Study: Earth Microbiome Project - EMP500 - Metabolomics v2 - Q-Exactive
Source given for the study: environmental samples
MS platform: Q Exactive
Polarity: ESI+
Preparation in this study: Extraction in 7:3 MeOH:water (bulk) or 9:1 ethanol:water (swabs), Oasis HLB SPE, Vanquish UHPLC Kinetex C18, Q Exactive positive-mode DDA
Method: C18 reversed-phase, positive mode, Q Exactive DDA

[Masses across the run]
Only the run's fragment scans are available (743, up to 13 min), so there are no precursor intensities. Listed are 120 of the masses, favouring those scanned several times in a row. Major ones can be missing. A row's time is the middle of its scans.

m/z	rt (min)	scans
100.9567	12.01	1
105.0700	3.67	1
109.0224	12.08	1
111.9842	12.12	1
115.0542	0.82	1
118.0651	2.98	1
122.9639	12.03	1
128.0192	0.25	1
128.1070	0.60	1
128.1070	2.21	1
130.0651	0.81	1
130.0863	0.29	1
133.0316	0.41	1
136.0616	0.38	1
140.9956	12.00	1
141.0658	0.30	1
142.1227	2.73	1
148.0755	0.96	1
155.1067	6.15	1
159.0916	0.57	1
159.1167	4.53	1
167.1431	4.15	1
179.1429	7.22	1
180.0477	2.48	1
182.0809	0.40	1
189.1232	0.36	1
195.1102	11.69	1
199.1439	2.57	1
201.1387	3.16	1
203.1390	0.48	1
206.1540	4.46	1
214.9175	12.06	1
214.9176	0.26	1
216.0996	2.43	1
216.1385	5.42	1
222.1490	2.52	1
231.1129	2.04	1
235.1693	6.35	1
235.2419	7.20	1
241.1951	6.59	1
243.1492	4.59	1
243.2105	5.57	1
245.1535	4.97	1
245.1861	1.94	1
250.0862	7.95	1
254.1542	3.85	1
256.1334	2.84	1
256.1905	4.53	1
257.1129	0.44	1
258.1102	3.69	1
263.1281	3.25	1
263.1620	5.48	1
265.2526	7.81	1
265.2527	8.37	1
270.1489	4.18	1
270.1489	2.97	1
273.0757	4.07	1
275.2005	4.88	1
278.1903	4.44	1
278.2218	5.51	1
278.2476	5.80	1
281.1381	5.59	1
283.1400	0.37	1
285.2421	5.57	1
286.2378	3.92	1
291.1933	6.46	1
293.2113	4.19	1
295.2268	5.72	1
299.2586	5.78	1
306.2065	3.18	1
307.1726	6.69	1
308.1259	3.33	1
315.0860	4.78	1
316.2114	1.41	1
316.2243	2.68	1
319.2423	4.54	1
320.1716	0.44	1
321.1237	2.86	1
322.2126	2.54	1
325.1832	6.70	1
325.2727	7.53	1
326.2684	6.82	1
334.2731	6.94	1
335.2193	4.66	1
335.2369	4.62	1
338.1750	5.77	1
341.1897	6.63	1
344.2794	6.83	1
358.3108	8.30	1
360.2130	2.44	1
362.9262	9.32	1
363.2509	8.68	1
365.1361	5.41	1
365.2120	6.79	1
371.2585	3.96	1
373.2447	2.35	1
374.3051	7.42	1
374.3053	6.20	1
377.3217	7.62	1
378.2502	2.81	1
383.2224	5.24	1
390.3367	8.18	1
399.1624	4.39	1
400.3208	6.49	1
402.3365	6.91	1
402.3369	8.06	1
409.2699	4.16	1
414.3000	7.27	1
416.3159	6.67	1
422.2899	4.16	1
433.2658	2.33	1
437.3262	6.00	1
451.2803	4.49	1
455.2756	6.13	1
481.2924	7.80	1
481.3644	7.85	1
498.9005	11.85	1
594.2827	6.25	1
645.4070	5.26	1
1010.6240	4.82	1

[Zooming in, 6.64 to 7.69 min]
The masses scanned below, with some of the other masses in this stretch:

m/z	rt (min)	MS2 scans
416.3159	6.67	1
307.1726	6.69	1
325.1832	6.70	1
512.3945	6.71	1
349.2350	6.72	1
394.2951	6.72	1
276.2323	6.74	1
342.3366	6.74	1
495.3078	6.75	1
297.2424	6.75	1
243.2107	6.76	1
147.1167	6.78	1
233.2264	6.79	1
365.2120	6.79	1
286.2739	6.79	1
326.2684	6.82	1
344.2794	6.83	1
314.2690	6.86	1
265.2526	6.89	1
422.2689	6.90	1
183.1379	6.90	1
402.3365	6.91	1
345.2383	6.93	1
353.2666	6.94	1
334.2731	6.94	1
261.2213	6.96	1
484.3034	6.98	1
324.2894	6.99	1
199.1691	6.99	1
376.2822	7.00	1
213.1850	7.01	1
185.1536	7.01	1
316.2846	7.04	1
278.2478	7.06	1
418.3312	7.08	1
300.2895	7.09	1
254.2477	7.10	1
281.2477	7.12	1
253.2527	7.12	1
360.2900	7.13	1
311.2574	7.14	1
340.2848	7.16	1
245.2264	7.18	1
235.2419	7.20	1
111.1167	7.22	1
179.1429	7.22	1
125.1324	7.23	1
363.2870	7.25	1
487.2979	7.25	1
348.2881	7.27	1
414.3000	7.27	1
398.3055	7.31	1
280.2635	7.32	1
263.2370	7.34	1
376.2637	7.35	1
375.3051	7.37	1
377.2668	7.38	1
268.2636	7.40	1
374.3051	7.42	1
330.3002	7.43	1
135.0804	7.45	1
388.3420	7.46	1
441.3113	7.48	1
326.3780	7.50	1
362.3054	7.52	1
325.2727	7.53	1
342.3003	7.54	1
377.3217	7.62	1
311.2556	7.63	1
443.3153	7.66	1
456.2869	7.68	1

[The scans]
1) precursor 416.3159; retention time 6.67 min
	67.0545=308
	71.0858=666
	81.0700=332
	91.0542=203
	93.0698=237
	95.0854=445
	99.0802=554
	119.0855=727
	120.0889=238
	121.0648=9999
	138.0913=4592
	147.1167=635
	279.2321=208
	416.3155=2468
Ion C26H42NO3+, likely [M+H]+ of C26H41NO3; structure open. Estimated probability 0.80. Likely class: Phenols.
Peak formulas, by exact mass:
- 71.0858 = C5H11+
- 95.0854 = C7H11+
- 99.0802 = C6H11O+
- 119.0855 = C9H11+
- 121.0648 = C8H9O+
- 138.0913 = C8H12NO+
- 147.1167 = C11H15+
- 416.3155 = C26H42NO3+ precursor

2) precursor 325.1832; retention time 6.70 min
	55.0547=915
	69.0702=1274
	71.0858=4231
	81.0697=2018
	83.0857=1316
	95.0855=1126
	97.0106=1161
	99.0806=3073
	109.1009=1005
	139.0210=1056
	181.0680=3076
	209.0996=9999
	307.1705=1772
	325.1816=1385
The ion is C18H29O3S+. Estimated probability 0.95.
Peak formulas, by exact mass:
- 55.0547 = C4H7+
- 69.0702 = C5H9+
- 71.0858 = C5H11+
- 81.0697 = C6H9+
- 83.0857 = C6H11+
- 95.0855 = C7H11+
- 97.0106 = C5H5S+
- 99.0806 = C6H11O+
- 109.1009 = C8H13+
- 139.0210 = C7H7OS+
- 181.0680 = C10H13OS+
- 209.0996 = C12H17OS+
- 325.1816 = C18H29O3S+ precursor

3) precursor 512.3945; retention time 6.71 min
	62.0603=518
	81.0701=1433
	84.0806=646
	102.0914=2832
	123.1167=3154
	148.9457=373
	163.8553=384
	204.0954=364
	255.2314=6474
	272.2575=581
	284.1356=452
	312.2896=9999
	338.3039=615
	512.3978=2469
Best ion formula, uncertain: C29H54NO6+. Estimated probability 0.77.
Peak formulas, by exact mass:
- 62.0603 = C2H8NO+
- 81.0701 = C6H9+
- 84.0806 = C5H10N+
- 102.0914 = C5H12NO+
- 123.1167 = C9H15+
- 255.2314 = C16H31O2+
- 272.2575 = C16H34NO2+
- 312.2896 = C19H38NO2+
- 512.3978 = C29H54NO6+ precursor

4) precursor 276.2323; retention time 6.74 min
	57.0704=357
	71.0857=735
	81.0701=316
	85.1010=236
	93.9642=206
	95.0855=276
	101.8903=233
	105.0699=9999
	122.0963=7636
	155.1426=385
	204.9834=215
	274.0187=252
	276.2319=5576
Level 2: phenylethylamide 275 | C18H29NO | [M+H]+ | O=C(CCCCCCCCC)NCCc1ccccc1.
Peak formulas, by exact mass:
- 57.0704 = C4H9+ (piece *CCCC)
- 71.0857 = C5H11+ (piece *CCCCC)
- 81.0701 = C6H9+
- 85.1010 = C6H13+
- 95.0855 = C7H11+
- 105.0699 = C8H9+
- 122.0963 = C8H12N+ (piece *NCCc1ccccc1)
- 155.1426 = C10H19O+ (piece *C(=O)CCCCCCCCC)
- 276.2319 = C18H30NO+ precursor

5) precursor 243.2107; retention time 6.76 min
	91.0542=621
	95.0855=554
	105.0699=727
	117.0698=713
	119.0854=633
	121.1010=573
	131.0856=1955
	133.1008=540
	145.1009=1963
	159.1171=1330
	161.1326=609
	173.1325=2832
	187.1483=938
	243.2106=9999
The ion is C18H27+. Estimated probability 1.00.
Peak formulas, by exact mass:
- 91.0542 = C7H7+
- 95.0855 = C7H11+
- 105.0699 = C8H9+
- 117.0698 = C9H9+
- 119.0854 = C9H11+
- 121.1010 = C9H13+
- 131.0856 = C10H11+
- 133.1008 = C10H13+
- 145.1009 = C11H13+ (C7H14 lost)
- 159.1171 = C12H15+ (C6H12 lost)
- 161.1326 = C12H17+ (C6H10 lost)
- 173.1325 = C13H17+ (C5H10 lost)
- 187.1483 = C14H19+ (C4H8 lost)
- 243.2106 = C18H27+ precursor

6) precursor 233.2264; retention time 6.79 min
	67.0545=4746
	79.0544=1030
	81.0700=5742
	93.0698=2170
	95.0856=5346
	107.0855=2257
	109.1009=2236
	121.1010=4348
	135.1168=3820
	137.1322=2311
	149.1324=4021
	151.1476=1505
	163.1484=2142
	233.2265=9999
The ion is C17H29+. Estimated probability 1.00.
Peak formulas, by exact mass:
- 67.0545 = C5H7+
- 79.0544 = C6H7+
- 81.0700 = C6H9+
- 93.0698 = C7H9+
- 95.0856 = C7H11+
- 107.0855 = C8H11+
- 109.1009 = C8H13+
- 121.1010 = C9H13+
- 135.1168 = C10H15+ (C7H14 lost)
- 137.1322 = C10H17+ (C7H12 lost)
- 149.1324 = C11H17+ (C6H12 lost)
- 151.1476 = C11H19+ (C6H10 lost)
- 163.1484 = C12H19+ (C5H10 lost)
- 233.2265 = C17H29+ precursor

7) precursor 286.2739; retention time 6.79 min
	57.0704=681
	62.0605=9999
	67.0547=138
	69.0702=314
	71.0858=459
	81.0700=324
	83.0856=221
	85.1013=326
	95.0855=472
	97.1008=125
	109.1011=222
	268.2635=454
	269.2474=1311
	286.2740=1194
Level 2: Pentadecanoyl Ethanolamide | C17H35NO2 | [M+H]+ | CCCCCCCCCCCCCCC(=O)NCCO Chain, branch and double-bond positions are not determined.
Peak formulas, by exact mass:
- 57.0704 = C4H9+
- 62.0605 = C2H8NO+
- 67.0547 = C5H7+
- 69.0702 = C5H9+
- 71.0858 = C5H11+
- 81.0700 = C6H9+
- 83.0856 = C6H11+
- 85.1013 = C6H13+
- 95.0855 = C7H11+
- 109.1011 = C8H13+
- 268.2635 = C17H34NO+ (H2O lost)
- 269.2474 = C17H33O2+ (NH3 lost)
- 286.2740 = C17H36NO2+ precursor

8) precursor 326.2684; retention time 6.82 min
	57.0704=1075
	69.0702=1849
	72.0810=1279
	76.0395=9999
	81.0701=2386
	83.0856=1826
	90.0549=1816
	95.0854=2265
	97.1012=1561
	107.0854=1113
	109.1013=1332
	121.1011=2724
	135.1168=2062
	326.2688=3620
The ion is C19H36NO3+. Estimated probability 1.00.
Peak formulas, by exact mass:
- 57.0704 = C4H9+
- 69.0702 = C5H9+
- 72.0810 = C4H10N+
- 76.0395 = C2H6NO2+
- 81.0701 = C6H9+
- 83.0856 = C6H11+
- 90.0549 = C3H8NO2+
- 95.0854 = C7H11+
- 97.1012 = C7H13+
- 107.0854 = C8H11+
- 109.1013 = C8H13+
- 121.1011 = C9H13+
- 135.1168 = C10H15+
- 326.2688 = C19H36NO3+ precursor

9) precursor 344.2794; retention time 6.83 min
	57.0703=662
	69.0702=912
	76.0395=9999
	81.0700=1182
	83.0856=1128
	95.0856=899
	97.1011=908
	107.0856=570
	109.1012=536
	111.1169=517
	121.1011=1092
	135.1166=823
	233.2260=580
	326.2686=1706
The ion is C19H38NO4+. Estimated probability 1.00.
Peak formulas, by exact mass:
- 57.0703 = C4H9+
- 69.0702 = C5H9+
- 76.0395 = C2H6NO2+
- 81.0700 = C6H9+
- 83.0856 = C6H11+
- 95.0856 = C7H11+
- 97.1011 = C7H13+
- 107.0856 = C8H11+
- 109.1012 = C8H13+
- 111.1169 = C8H15+
- 121.1011 = C9H13+
- 135.1166 = C10H15+
- 233.2260 = C17H29+
- 326.2686 = C19H36NO3+ (H2O lost)

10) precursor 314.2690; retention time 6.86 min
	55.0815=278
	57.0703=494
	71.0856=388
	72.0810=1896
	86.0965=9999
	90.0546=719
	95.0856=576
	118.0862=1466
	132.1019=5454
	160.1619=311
Ion C18H36NO3+, likely [M+H]+ of C18H35NO3; structure open. Estimated probability 0.95. Likely class: Carboxylic acids and derivatives.
Peak formulas, by exact mass:
- 57.0703 = C4H9+
- 72.0810 = C4H10N+
- 86.0965 = C5H12N+
- 90.0546 = C3H8NO2+
- 95.0856 = C7H11+
- 118.0862 = C5H12NO2+
- 132.1019 = C6H14NO2+

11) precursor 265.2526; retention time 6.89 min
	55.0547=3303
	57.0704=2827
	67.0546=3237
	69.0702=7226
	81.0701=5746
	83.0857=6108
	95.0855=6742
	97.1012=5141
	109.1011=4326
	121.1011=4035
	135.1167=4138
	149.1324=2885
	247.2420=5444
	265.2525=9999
C18H34O2, seen as [M+H-H2O]+: FA 18:1.
Peak formulas, by exact mass:
- 55.0547 = C4H7+
- 57.0704 = C4H9+
- 67.0546 = C5H7+
- 69.0702 = C5H9+
- 81.0701 = C6H9+
- 83.0857 = C6H11+
- 95.0855 = C7H11+
- 97.1012 = C7H13+
- 109.1011 = C8H13+
- 121.1011 = C9H13+
- 135.1167 = C10H15+
- 149.1324 = C11H17+
- 247.2420 = C18H31+ (H2O lost)
- 265.2525 = C18H33O+ precursor

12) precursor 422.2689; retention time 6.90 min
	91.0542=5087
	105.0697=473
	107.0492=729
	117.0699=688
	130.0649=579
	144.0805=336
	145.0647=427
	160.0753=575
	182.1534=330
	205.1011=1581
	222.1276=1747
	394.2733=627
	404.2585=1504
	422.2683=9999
The ion is C27H36NO3+. Estimated probability 0.98.
Peak formulas, by exact mass:
- 91.0542 = C7H7+
- 105.0697 = C8H9+
- 107.0492 = C7H7O+
- 117.0699 = C9H9+
- 130.0649 = C9H8N+
- 144.0805 = C10H10N+
- 145.0647 = C10H9O+
- 160.0753 = C10H10NO+
- 182.1534 = C11H20NO+
- 205.1011 = C16H13+
- 222.1276 = C16H16N+
- 394.2733 = C26H36NO2+ (CO lost)
- 404.2585 = C27H34NO2+ (H2O lost)
- 422.2683 = C27H36NO3+ precursor

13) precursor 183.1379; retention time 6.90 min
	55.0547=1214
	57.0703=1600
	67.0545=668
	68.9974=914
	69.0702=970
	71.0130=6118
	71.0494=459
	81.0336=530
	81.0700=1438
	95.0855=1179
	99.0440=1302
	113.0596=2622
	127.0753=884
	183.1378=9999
The ion is C11H19O2+. Estimated probability 1.00.
Peak formulas, by exact mass:
- 55.0547 = C4H7+
- 57.0703 = C4H9+
- 67.0545 = C5H7+
- 68.9974 = C3HO2+
- 69.0702 = C5H9+
- 71.0130 = C3H3O2+
- 71.0494 = C4H7O+
- 81.0336 = C5H5O+
- 81.0700 = C6H9+
- 95.0855 = C7H11+ (C4H8O2 lost)
- 99.0440 = C5H7O2+ (C6H12 lost)
- 113.0596 = C6H9O2+ (C5H10 lost)
- 127.0753 = C7H11O2+ (C4H8 lost)
- 183.1378 = C11H19O2+ precursor

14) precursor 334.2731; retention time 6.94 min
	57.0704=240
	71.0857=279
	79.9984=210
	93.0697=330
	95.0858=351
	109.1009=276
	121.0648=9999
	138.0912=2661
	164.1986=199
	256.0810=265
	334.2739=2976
Best ion formula, uncertain: C21H36NO2+. Estimated probability 0.80.
Peak formulas, by exact mass:
- 121.0648 = C8H9O+
- 138.0912 = C8H12NO+
- 334.2739 = C21H36NO2+ precursor

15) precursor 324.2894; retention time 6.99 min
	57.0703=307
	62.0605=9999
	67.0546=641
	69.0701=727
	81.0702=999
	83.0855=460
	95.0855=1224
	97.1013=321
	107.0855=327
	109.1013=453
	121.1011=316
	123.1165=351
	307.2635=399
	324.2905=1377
[M+H]+ of NAE 18:2, C20H37NO2. Estimated probability 0.98.
Peak formulas, by exact mass:
- 62.0605 = C2H8NO+
- 67.0546 = C5H7+
- 69.0701 = C5H9+
- 81.0702 = C6H9+
- 83.0855 = C6H11+
- 95.0855 = C7H11+
- 109.1013 = C8H13+
- 324.2905 = C20H38NO2+ precursor

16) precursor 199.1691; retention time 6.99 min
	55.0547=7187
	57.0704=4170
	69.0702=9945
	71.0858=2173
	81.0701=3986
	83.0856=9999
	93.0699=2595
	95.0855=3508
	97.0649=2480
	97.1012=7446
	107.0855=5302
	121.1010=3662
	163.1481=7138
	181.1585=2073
The ion is C12H23O2+. Estimated probability 1.00.
Peak formulas, by exact mass:
- 55.0547 = C4H7+
- 57.0704 = C4H9+
- 69.0702 = C5H9+
- 71.0858 = C5H11+
- 81.0701 = C6H9+
- 83.0856 = C6H11+
- 93.0699 = C7H9+
- 95.0855 = C7H11+
- 97.0649 = C6H9O+
- 97.1012 = C7H13+
- 107.0855 = C8H11+
- 121.1010 = C9H13+
- 163.1481 = C12H19+ (2 H2O lost)
- 181.1585 = C12H21O+ (H2O lost)

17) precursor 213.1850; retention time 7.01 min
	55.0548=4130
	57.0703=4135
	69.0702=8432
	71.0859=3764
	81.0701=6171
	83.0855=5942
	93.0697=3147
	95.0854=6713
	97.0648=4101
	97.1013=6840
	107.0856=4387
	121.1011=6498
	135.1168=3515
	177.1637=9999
The ion is C13H25O2+. Estimated probability 1.00.
Peak formulas, by exact mass:
- 55.0548 = C4H7+
- 57.0703 = C4H9+
- 69.0702 = C5H9+
- 71.0859 = C5H11+
- 81.0701 = C6H9+
- 83.0855 = C6H11+
- 93.0697 = C7H9+
- 95.0854 = C7H11+
- 97.0648 = C6H9O+
- 97.1013 = C7H13+
- 107.0856 = C8H11+
- 135.1168 = C10H15+
- 177.1637 = C13H21+ (2 H2O lost)
Ranked candidates:
- 13-Hydroxytridecanoic acid, O=C(O)CCCCCCCCCCCCO as [M+H-H2O]+, p=0.04
- delta-Tridecalactone, CCCCCCCCC1CCCC(=O)O1 as [M+H]+, p=0.04
- 8-hydroxytridecanoic acid, CCCCCC(O)CCCCCCC(=O)O as [M+H-H2O]+, p=0.03
- something else, p=0.89

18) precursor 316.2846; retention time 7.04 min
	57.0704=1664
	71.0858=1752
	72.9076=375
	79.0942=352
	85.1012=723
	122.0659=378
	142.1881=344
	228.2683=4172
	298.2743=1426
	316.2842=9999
Ion C18H38NO3+, likely [M+H]+ of C18H37NO3; structure open. Estimated probability 0.96.
Peak formulas, by exact mass:
- 57.0704 = C4H9+
- 71.0858 = C5H11+
- 85.1012 = C6H13+
- 228.2683 = C15H34N+ (C3H4O3 lost)
- 298.2743 = C18H36NO2+ (H2O lost)
- 316.2842 = C18H38NO3+ precursor
Ranked candidates for C18H37NO3 [M+H]+:
- CCCCCCCCCCCCCCCNC(=O)C(O)CO (in silico), p=0.15
- something else, p=0.85

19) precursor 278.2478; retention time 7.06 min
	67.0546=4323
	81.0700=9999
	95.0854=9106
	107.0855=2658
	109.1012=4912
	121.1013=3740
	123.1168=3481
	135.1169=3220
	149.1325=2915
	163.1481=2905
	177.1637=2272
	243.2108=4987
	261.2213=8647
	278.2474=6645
The ion is C18H32NO+. Estimated probability 0.96.
Peak formulas, by exact mass:
- 67.0546 = C5H7+
- 81.0700 = C6H9+
- 95.0854 = C7H11+
- 107.0855 = C8H11+
- 109.1012 = C8H13+
- 121.1013 = C9H13+
- 123.1168 = C9H15+
- 135.1169 = C10H15+
- 149.1325 = C11H17+
- 163.1481 = C12H19+
- 177.1637 = C13H21+
- 243.2108 = C18H27+ (H2O + NH3 lost)
- 261.2213 = C18H29O+ (NH3 lost)
- 278.2474 = C18H32NO+ precursor

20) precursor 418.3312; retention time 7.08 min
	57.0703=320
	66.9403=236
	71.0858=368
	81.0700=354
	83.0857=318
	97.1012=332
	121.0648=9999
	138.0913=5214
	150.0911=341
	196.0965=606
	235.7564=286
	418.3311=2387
Ion C26H44NO3+, likely [M+H]+ of C26H43NO3; structure open. Estimated probability 0.80. Likely class: Phenols.
Peak formulas, by exact mass:
- 121.0648 = C8H9O+
- 138.0913 = C8H12NO+
- 196.0965 = C10H14NO3+
- 418.3311 = C26H44NO3+ precursor

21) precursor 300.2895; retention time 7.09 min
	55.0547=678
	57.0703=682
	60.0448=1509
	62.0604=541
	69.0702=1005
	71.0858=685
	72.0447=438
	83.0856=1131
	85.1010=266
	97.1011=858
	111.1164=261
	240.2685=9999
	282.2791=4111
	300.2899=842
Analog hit: N-(10-hydroxy-10-methylundecyl)acetamide | CC(=O)NCCCCCCCCCC(C)(C)O | [M+H]+ | delta +56.0626 | +C4H8. Formula C18H37NO2, [M+H]+. Treat the relationship as a lead only.
Peak formulas, by exact mass:
- 55.0547 = C4H7+
- 57.0703 = C4H9+
- 60.0448 = C2H6NO+
- 69.0702 = C5H9+
- 71.0858 = C5H11+
- 72.0447 = C3H6NO+
- 83.0856 = C6H11+
- 85.1010 = C6H13+
- 97.1011 = C7H13+
- 111.1164 = C8H15+
- 240.2685 = C16H34N+ (C2H4O2 lost)
- 282.2791 = C18H36NO+ (H2O lost)
- 300.2899 = C18H38NO2+ precursor

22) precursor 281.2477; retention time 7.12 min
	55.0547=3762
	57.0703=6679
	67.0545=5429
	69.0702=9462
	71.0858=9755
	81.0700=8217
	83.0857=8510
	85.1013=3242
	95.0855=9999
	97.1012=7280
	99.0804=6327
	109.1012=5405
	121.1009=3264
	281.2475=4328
The ion is C18H33O2+. Possibly formed in the source. Estimated probability 1.00.
Peak formulas, by exact mass:
- 55.0547 = C4H7+
- 57.0703 = C4H9+
- 67.0545 = C5H7+
- 69.0702 = C5H9+
- 71.0858 = C5H11+
- 81.0700 = C6H9+
- 83.0857 = C6H11+
- 85.1013 = C6H13+
- 95.0855 = C7H11+
- 97.1012 = C7H13+
- 99.0804 = C6H11O+
- 109.1012 = C8H13+
- 121.1009 = C9H13+
- 281.2475 = C18H33O2+ precursor

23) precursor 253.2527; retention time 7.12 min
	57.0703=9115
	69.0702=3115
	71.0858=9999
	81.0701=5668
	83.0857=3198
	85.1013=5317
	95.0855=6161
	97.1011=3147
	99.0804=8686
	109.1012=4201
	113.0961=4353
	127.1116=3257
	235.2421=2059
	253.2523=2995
The ion is C17H33O+. Estimated probability 1.00.
Peak formulas, by exact mass:
- 57.0703 = C4H9+
- 69.0702 = C5H9+
- 71.0858 = C5H11+
- 81.0701 = C6H9+
- 83.0857 = C6H11+
- 85.1013 = C6H13+
- 95.0855 = C7H11+
- 97.1011 = C7H13+
- 99.0804 = C6H11O+
- 109.1012 = C8H13+
- 113.0961 = C7H13O+
- 127.1116 = C8H15O+
- 235.2421 = C17H31+ (H2O lost)
- 253.2523 = C17H33O+ precursor

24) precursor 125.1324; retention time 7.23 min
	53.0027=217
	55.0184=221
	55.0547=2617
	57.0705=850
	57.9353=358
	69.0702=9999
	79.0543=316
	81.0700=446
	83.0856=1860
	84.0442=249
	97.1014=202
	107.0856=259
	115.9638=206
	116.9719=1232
The ion is C9H17+. Estimated probability 0.92.
Peak formulas, by exact mass:
- 55.0547 = C4H7+ (C5H10 lost)
- 57.0705 = C4H9+ (C5H8 lost)
- 69.0702 = C5H9+ (C4H8 lost)
- 81.0700 = C6H9+ (C3H8 lost)
- 83.0856 = C6H11+ (C3H6 lost)

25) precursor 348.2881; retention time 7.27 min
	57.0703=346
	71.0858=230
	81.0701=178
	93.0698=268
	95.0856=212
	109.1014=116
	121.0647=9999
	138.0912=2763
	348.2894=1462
The ion is C22H38NO2+. Estimated probability 1.00.
Peak formulas, by exact mass:
- 121.0647 = C8H9O+
- 138.0912 = C8H12NO+
- 348.2894 = C22H38NO2+ precursor

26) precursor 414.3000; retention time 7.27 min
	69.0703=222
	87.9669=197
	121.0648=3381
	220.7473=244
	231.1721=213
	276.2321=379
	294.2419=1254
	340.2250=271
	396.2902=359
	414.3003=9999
Best ion formula, uncertain: C26H40NO3+. Estimated probability 0.73.
Peak formulas, by exact mass:
- 69.0703 = C5H9+
- 121.0648 = C8H9O+
- 276.2321 = C18H30NO+
- 294.2419 = C18H32NO2+
- 396.2902 = C26H38NO2+ (H2O lost)
- 414.3003 = C26H40NO3+ precursor

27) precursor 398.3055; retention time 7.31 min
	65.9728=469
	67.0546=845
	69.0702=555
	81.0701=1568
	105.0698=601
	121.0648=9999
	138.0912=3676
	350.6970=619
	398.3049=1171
The ion is C26H40NO2+. Estimated probability 1.00.
Peak formulas, by exact mass:
- 67.0546 = C5H7+
- 69.0702 = C5H9+
- 81.0701 = C6H9+
- 105.0698 = C8H9+
- 121.0648 = C8H9O+
- 138.0912 = C8H12NO+
- 398.3049 = C26H40NO2+ precursor

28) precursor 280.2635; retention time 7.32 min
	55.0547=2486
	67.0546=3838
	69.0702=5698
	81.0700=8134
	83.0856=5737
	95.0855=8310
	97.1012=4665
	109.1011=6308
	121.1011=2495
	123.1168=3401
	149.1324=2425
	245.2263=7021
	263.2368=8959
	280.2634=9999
Tentatively the lipid FA 18:2 amide (C18H33NO, [M+H]+). Estimated probability 0.66.
Peak formulas, by exact mass:
- 55.0547 = C4H7+
- 67.0546 = C5H7+
- 69.0702 = C5H9+
- 81.0700 = C6H9+
- 83.0856 = C6H11+
- 95.0855 = C7H11+
- 97.1012 = C7H13+
- 109.1011 = C8H13+
- 121.1011 = C9H13+
- 123.1168 = C9H15+
- 149.1324 = C11H17+
- 245.2263 = C18H29+ (H2O + NH3 lost)
- 263.2368 = C18H31O+ (NH3 lost)
- 280.2634 = C18H34NO+ precursor

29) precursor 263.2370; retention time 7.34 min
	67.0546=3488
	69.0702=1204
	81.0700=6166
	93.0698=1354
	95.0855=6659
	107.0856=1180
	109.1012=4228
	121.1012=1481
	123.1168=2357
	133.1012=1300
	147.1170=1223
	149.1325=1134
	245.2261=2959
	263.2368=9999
Elutes with scan 28, and together they fit one molecule, C18H33NO, as [M+H]+ there and [M+H-NH3]+ here. The ion is then C18H31O+.
Peak formulas, by exact mass:
- 67.0546 = C5H7+
- 69.0702 = C5H9+
- 81.0700 = C6H9+
- 93.0698 = C7H9+
- 95.0855 = C7H11+
- 107.0856 = C8H11+
- 109.1012 = C8H13+
- 121.1012 = C9H13+
- 123.1168 = C9H15+
- 133.1012 = C10H13+
- 147.1170 = C11H15+
- 149.1325 = C11H17+
- 245.2261 = C18H29+ (H2O lost)
- 263.2368 = C18H31O+ precursor

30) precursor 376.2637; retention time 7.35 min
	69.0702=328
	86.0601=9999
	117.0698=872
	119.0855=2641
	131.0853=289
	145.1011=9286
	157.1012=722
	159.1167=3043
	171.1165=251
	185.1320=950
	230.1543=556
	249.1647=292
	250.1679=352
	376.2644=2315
Best ion formula, uncertain: C26H34NO+. Estimated probability 0.58.
Peak formulas, by exact mass:
- 86.0601 = C4H8NO+
- 117.0698 = C9H9+
- 119.0855 = C9H11+
- 145.1011 = C11H13+
- 157.1012 = C12H13+
- 159.1167 = C12H15+
- 185.1320 = C14H17+
- 230.1543 = C15H20NO+
- 376.2644 = C26H34NO+ precursor

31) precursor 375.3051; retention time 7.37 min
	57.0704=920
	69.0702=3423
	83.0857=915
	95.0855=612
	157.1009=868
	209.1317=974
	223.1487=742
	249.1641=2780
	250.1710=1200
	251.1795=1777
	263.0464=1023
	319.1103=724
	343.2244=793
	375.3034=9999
The ion is C28H39+. Estimated probability 0.96.
Peak formulas, by exact mass:
- 57.0704 = C4H9+
- 69.0702 = C5H9+
- 83.0857 = C6H11+
- 95.0855 = C7H11+
- 157.1009 = C12H13+
- 209.1317 = C16H17+
- 223.1487 = C17H19+
- 249.1641 = C19H21+
- 250.1710 = C19H22+•
- 251.1795 = C19H23+
- 375.3034 = C28H39+ precursor

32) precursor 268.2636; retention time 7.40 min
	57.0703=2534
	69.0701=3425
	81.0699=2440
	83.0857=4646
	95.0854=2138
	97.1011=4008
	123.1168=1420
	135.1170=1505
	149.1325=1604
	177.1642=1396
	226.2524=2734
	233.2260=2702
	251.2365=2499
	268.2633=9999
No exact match. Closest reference: FA 18:1 amide ([M+H]+ 282.2791), shifted by -14.0157 (-CH2). Ion C17H34NO+, neutral C17H33NO. Suggests one CH2 fewer (demethylated form or lower homolog). Treat the relationship as a lead only.
Peak formulas, by exact mass:
- 57.0703 = C4H9+
- 69.0701 = C5H9+
- 81.0699 = C6H9+
- 83.0857 = C6H11+
- 95.0854 = C7H11+
- 97.1011 = C7H13+
- 123.1168 = C9H15+
- 135.1170 = C10H15+
- 226.2524 = C15H32N+ (C2H2O lost)
- 233.2260 = C17H29+ (H2O + NH3 lost)
- 251.2365 = C17H31O+ (NH3 lost)
- 268.2633 = C17H34NO+ precursor

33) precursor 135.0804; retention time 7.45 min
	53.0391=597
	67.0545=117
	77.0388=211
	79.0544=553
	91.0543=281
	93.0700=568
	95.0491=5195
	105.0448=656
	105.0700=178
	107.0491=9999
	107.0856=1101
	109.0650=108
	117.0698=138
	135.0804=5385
The ion is C9H11O+. Estimated probability 1.00.
Peak formulas, by exact mass:
- 53.0391 = C4H5+ (C5H6O lost)
- 79.0544 = C6H7+ (C3H4O lost)
- 93.0700 = C7H9+ (C2H2O lost)
- 95.0491 = C6H7O+ (C3H4 lost)
- 107.0491 = C7H7O+ (C2H4 lost)
- 107.0856 = C8H11+ (CO lost)
- 135.0804 = C9H11O+ precursor

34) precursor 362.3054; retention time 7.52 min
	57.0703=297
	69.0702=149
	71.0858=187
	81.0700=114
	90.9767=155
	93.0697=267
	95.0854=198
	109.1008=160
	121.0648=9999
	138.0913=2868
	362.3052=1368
The ion is C23H40NO2+. Estimated probability 1.00.
Peak formulas, by exact mass:
- 121.0648 = C8H9O+
- 138.0913 = C8H12NO+
- 362.3052 = C23H40NO2+ precursor

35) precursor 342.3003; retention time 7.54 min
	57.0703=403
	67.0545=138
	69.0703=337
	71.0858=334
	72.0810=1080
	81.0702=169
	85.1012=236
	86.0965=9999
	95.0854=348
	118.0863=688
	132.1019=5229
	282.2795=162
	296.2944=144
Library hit: Leu-C14:0; C20H39NO3; [M+H]+; CCCCCCCCCCCCCC(=O)NC(CC(C)C)C(=O)O. The spectrum does not place double bonds or branches.
Peak formulas, by exact mass:
- 57.0703 = C4H9+
- 67.0545 = C5H7+
- 69.0703 = C5H9+
- 71.0858 = C5H11+
- 81.0702 = C6H9+
- 85.1012 = C6H13+
- 86.0965 = C5H12N+
- 95.0854 = C7H11+
- 132.1019 = C6H14NO2+
- 296.2944 = C19H38NO+ (CH2O2 lost)

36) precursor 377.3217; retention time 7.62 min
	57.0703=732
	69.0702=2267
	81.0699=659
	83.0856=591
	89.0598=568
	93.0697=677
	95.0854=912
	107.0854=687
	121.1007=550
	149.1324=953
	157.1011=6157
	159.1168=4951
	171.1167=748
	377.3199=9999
The ion is C28H41+. Estimated probability 0.99.
Peak formulas, by exact mass:
- 57.0703 = C4H9+
- 69.0702 = C5H9+
- 81.0699 = C6H9+
- 83.0856 = C6H11+
- 93.0697 = C7H9+
- 95.0854 = C7H11+
- 107.0854 = C8H11+
- 121.1007 = C9H13+
- 149.1324 = C11H17+
- 157.1011 = C12H13+
- 159.1168 = C12H15+
- 171.1167 = C13H15+
- 377.3199 = C28H41+ precursor
Ranked candidates for C28H44O2 [M+H-2H2O]+:
- CC1=C(C=CC2=CCCC3(C)C2CCC3C(C)C=CC(C)C(C)C)CC(O)CC1O, p=0.06
- CC(C)C(C)C=CC(C)C1CCC2C3=C(CCC21C)C1(C)CCC(O)CC1(O)C=C3 (in silico), p=0.05
- something else, p=0.89

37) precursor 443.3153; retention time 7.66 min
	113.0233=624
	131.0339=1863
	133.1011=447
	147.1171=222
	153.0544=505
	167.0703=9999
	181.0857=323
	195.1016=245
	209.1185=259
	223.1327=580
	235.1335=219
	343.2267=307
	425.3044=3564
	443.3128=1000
The ion is C28H43O4+. Estimated probability 1.00. Likely class: Prenol lipids.
Peak formulas, by exact mass:
- 113.0233 = C5H5O3+
- 131.0339 = C5H7O4+
- 133.1011 = C10H13+
- 153.0544 = C8H9O3+
- 167.0703 = C9H11O3+
- 223.1327 = C13H19O3+
- 425.3044 = C28H41O3+ (H2O lost)
- 443.3128 = C28H43O4+ precursor

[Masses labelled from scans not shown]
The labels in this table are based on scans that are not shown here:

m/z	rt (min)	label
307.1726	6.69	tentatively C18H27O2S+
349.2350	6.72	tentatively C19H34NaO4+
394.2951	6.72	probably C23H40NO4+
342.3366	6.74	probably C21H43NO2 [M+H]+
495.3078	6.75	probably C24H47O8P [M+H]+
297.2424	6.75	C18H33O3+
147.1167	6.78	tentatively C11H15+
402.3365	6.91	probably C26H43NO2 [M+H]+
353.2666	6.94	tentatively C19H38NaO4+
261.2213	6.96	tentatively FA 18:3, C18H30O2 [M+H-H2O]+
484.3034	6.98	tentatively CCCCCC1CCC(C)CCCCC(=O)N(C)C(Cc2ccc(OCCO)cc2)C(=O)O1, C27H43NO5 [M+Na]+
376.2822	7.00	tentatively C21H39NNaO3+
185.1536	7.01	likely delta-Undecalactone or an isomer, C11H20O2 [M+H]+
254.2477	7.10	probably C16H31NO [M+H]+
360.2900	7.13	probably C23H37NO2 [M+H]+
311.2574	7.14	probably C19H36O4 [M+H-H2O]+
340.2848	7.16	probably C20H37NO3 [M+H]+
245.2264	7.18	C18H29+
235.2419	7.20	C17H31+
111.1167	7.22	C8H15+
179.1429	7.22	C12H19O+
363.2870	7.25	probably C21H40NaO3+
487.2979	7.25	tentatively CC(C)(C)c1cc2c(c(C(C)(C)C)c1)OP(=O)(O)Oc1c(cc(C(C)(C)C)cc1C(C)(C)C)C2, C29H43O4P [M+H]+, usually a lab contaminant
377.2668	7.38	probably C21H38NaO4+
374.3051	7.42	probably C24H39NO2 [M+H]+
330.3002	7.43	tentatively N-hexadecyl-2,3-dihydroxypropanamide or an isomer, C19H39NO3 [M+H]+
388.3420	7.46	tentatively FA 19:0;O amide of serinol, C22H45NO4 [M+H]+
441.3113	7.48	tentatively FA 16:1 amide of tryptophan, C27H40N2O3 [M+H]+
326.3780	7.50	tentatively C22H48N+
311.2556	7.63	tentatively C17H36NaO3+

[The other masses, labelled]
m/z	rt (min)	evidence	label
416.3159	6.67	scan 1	probably C26H41NO3 [M+H]+
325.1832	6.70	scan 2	C18H29O3S+
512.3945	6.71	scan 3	tentatively C29H54NO6+
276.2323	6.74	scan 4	putatively phenylethylamide 275, C18H29NO [M+H]+
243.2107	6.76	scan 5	C18H27+
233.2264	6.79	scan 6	C17H29+
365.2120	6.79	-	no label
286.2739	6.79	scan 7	putatively Pentadecanoyl Ethanolamide or an isomer, C17H35NO2 [M+H]+
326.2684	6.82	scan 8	C19H36NO3+
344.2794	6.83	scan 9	C19H38NO4+
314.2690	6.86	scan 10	probably C18H35NO3 [M+H]+
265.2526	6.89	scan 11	putatively FA 18:1, C18H34O2 [M+H-H2O]+
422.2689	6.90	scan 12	C27H36NO3+
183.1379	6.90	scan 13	C11H19O2+
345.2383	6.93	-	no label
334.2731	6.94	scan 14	tentatively C21H36NO2+
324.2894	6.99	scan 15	NAE 18:2, C20H37NO2 [M+H]+
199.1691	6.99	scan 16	C12H23O2+
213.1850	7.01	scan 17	C13H25O2+
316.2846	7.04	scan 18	probably C18H37NO3 [M+H]+
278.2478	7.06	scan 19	C18H32NO+
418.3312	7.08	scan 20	probably C26H43NO3 [M+H]+
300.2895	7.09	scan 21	probably C18H37NO2 [M+H]+
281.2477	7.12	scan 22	C18H33O2+
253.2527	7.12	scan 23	C17H33O+
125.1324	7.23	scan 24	C9H17+
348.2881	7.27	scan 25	C22H38NO2+
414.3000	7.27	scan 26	tentatively C26H40NO3+
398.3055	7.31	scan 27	C26H40NO2+
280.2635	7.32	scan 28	tentatively FA 18:2 amide, C18H33NO [M+H]+
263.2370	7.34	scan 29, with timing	probably [M+H-NH3]+ of the molecule that gives 280.2635 (tentatively FA 18:2 amide)
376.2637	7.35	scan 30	tentatively C26H34NO+
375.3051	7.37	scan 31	C28H39+
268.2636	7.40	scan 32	probably C17H33NO [M+H]+
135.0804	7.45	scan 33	C9H11O+
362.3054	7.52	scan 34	C23H40NO2+
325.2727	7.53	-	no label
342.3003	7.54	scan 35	putatively Leu-C14:0 or an isomer, C20H39NO3 [M+H]+
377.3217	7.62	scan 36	C28H41+
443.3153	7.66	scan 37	C28H43O4+
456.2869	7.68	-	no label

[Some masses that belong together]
- At 7.32 min, 2 masses probably come from one molecule, tentatively FA 18:2 amide (C18H33NO): 280.2635 [M+H]+ and 263.2370 [M+H-NH3]+.